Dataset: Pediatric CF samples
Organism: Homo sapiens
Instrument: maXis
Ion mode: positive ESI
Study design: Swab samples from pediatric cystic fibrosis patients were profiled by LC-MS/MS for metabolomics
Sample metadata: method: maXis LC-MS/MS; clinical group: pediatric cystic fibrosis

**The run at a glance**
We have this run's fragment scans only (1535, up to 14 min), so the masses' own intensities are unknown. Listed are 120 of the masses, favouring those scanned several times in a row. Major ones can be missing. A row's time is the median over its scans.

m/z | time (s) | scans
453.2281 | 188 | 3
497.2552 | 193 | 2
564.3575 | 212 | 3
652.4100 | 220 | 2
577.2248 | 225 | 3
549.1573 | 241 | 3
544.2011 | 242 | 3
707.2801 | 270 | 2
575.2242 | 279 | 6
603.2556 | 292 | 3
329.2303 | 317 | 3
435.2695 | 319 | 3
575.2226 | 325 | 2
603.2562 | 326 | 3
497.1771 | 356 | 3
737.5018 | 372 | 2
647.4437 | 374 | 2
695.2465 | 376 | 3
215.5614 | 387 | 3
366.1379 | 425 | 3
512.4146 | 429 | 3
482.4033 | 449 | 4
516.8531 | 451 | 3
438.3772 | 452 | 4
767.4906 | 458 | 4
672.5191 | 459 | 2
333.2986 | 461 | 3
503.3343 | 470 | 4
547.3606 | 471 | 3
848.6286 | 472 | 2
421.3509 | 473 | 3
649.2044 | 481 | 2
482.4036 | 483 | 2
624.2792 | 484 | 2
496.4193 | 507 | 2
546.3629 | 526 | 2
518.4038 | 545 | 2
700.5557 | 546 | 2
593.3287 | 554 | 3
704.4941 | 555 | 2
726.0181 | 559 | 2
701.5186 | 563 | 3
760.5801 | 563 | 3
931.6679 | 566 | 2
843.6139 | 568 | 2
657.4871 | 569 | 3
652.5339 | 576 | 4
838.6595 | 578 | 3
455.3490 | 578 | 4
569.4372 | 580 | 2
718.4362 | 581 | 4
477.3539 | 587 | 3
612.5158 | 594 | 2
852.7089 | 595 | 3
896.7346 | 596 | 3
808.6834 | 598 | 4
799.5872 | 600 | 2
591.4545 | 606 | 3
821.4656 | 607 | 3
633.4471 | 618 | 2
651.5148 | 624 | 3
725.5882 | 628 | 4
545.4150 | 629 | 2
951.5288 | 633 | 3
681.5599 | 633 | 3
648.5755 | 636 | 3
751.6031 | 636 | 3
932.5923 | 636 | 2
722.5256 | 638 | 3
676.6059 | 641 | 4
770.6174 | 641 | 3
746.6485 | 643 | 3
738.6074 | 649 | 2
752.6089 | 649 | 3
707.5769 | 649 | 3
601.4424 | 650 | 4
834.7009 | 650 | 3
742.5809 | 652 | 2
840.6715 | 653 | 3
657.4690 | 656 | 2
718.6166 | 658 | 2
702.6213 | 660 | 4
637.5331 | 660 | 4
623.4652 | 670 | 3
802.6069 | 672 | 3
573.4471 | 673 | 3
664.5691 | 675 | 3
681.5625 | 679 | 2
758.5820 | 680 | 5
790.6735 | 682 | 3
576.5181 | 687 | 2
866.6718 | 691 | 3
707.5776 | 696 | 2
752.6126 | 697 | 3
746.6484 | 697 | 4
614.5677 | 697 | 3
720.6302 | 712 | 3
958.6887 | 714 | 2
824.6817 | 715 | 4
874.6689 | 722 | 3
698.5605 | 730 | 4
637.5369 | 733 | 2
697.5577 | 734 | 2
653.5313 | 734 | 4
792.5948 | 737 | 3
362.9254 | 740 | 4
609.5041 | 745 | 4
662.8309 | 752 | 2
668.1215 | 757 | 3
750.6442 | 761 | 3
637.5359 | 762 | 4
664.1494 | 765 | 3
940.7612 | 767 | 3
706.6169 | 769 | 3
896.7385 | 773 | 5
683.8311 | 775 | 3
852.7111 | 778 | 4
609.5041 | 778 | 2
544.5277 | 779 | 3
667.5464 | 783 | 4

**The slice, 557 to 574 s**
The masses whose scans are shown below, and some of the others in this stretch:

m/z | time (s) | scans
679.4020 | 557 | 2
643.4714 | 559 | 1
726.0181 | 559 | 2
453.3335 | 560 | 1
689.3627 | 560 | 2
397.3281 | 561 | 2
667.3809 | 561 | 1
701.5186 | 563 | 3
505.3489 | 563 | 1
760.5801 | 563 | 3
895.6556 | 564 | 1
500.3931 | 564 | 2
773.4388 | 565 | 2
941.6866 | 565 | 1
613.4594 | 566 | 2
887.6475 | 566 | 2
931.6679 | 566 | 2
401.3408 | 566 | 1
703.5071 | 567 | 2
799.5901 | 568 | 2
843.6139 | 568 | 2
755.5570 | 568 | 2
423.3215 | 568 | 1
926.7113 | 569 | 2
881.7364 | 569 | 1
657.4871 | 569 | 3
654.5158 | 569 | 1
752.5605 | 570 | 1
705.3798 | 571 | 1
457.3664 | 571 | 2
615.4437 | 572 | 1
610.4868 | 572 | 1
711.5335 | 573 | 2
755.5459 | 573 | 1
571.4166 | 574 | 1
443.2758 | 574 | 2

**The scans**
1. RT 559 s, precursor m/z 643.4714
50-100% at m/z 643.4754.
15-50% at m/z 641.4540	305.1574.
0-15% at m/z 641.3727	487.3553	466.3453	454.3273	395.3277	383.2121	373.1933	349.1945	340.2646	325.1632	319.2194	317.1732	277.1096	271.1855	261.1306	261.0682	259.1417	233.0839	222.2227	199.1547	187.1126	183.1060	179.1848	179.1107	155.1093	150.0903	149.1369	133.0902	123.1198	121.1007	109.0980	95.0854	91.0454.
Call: Low-mass fragments fit 121.1007 C9H13+, 95.0854 C7H11+.

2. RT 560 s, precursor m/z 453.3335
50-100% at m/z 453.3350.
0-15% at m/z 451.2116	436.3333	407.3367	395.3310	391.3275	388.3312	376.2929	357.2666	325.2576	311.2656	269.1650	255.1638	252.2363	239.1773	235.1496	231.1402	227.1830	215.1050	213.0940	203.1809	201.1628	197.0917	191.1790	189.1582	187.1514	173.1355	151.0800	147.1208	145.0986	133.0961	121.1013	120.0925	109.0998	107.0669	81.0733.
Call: Ion formula probably C30H45O3+. This scan alone may not settle the call.

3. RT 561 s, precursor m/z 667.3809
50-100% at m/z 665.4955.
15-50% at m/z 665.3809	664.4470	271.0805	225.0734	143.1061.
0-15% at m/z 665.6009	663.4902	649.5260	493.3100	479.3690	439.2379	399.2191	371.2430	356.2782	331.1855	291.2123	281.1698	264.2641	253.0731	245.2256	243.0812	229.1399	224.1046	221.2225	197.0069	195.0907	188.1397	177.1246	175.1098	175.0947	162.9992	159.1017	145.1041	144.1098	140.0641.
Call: Ion formula probably C37H56NaO9+. This scan alone may not settle the call.

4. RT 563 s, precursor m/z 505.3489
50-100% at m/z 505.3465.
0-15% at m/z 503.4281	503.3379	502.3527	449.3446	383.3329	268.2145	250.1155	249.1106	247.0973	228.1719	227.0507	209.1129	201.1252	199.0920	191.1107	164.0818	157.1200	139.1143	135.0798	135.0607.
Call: Ion formula probably C28H50NaO6+. This scan alone may not settle the call.

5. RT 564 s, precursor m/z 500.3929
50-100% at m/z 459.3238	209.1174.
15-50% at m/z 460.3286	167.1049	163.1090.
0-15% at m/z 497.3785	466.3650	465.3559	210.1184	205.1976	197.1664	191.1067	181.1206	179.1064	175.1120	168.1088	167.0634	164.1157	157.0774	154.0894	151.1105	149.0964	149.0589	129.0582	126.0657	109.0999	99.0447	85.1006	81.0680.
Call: Ion formula probably C28H54NO6+. This ion alone may not settle the call. Much of the strong signal is not assigned to this ion.

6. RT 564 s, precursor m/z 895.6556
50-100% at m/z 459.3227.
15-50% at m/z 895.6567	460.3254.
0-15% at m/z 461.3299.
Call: Ion formula probably C60H88NaO4+. Confidence 0.53.

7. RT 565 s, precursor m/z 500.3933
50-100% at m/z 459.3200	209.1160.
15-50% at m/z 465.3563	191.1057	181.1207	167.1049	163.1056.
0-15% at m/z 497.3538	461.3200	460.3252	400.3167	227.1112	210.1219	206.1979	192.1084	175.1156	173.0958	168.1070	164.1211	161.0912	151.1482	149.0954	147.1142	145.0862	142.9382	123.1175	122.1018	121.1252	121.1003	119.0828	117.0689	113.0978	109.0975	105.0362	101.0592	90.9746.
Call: Peaks explained: 209.1160 C12H17O3+, 191.1057 C12H15O2+. Ion formula probably C28H54NO6+.

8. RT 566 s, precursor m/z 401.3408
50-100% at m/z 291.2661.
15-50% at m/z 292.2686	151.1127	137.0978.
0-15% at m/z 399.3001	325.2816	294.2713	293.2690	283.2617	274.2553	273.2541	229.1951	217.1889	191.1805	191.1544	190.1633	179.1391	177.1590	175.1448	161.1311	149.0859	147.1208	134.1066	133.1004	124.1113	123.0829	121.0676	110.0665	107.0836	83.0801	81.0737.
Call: Fragment formulas: 291.2661 C20H35O+, 283.2617 C18H35O2+, 229.1951 C17H25+, 161.1311 C12H17+, 133.1004 C10H13+. The ion is C27H45O2+.

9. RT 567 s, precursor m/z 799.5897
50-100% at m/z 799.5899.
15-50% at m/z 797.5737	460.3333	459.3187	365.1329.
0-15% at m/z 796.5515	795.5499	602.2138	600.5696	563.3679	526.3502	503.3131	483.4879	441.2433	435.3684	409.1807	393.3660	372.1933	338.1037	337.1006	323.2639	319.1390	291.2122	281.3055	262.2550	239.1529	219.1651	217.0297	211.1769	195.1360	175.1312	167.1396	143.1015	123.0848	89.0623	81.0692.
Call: Low-mass fragments fit 81.0692 C6H9+.

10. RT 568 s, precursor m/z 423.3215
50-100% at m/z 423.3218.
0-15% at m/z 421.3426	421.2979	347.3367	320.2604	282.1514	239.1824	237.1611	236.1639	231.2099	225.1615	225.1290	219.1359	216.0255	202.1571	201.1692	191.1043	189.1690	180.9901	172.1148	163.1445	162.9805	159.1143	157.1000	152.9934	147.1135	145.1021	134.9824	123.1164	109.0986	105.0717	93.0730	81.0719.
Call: Ion formula probably C27H44NaO2+. This ion alone may not settle the call.

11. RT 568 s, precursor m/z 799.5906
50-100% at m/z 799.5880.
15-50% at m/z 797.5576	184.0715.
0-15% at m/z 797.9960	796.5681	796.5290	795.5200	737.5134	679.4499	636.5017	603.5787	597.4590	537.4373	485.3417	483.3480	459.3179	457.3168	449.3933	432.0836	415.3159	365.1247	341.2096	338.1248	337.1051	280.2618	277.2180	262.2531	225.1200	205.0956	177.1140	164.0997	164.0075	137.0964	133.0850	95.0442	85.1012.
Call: Low-mass fragments fit 137.0964 C9H13O+, 85.1012 C6H13+.

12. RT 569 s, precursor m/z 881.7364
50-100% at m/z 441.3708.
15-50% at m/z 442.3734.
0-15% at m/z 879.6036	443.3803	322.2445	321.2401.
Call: Ion formula probably C60H97O4+. This scan alone may not settle the call. Confidence 0.83.

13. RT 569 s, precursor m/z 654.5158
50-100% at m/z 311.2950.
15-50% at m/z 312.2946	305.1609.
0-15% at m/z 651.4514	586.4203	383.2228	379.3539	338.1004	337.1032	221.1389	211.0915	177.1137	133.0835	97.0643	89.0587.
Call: Ion formula probably C34H72NO10+. This scan alone may not settle the call. Confidence 0.72.
Possible structures for C34H68O10 [M+NH4]+ (probability):
  CCCCCCCCCCCCCCCCCC(=O)OCCOCCOCCOCCOCCOCCOCCOCCO: 0.24
  other: 0.76

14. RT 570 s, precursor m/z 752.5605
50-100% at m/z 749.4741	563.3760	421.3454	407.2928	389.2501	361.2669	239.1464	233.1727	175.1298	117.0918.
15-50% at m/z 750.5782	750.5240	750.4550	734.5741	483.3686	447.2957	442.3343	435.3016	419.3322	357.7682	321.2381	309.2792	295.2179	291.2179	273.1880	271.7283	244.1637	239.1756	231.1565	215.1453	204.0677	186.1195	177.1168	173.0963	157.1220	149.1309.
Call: Ion formula probably C43H79NO7P+. This scan alone may not settle the call.

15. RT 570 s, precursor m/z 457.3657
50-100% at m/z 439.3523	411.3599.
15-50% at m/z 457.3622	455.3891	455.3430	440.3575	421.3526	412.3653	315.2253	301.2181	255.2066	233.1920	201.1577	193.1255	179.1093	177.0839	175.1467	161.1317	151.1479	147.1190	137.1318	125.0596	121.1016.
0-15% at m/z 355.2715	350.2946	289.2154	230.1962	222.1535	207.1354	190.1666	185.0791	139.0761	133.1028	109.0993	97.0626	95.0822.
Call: The ion is C30H49O3+.

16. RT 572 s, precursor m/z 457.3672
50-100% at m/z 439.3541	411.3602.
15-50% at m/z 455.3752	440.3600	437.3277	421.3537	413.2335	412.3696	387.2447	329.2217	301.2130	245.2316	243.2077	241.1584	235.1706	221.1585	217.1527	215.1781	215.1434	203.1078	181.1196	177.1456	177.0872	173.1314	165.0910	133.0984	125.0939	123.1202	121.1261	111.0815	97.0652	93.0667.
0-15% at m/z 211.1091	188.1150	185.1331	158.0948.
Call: Likely formula C30H48O3 ([M+H]+, ion C30H49O3+). Much of the strong signal is not assigned to this ion.

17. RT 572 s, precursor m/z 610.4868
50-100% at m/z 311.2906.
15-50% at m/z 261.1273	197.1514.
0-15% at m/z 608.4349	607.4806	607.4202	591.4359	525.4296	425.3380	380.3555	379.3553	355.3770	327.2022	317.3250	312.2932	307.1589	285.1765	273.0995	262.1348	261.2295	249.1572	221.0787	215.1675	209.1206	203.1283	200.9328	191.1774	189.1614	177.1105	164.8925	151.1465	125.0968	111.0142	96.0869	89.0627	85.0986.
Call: The ion is C32H68NO9+. This scan alone may not settle the call. Much of the strong signal is not assigned to this ion.

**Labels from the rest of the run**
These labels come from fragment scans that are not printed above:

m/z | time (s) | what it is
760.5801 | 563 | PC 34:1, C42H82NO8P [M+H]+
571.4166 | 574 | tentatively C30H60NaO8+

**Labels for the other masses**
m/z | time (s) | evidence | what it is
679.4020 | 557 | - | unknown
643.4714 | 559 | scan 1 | unknown
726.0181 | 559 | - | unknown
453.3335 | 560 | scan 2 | tentatively C30H45O3+
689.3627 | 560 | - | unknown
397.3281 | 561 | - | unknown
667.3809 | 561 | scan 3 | tentatively C37H56NaO9+
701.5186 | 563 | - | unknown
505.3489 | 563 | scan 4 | tentatively C28H50NaO6+
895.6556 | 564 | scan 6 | tentatively C60H88NaO4+
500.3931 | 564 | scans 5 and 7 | tentatively C28H54NO6+ (the spectrum may be mixed)
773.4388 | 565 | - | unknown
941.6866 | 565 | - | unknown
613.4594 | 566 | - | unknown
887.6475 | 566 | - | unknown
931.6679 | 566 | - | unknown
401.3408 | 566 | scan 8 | probably C27H45O2+
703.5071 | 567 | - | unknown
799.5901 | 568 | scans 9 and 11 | unknown
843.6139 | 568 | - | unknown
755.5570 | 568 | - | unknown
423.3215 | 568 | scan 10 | tentatively C27H44NaO2+
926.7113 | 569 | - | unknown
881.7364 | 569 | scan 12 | tentatively C60H97O4+
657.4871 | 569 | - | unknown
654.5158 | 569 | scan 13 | tentatively C34H72NO10+
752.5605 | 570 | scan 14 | tentatively C43H79NO7P+
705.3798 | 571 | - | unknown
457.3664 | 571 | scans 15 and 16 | probably C30H48O3 [M+H]+ (the spectrum may be mixed)
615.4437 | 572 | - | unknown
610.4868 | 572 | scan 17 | probably C32H68NO9+ (the spectrum may be mixed)
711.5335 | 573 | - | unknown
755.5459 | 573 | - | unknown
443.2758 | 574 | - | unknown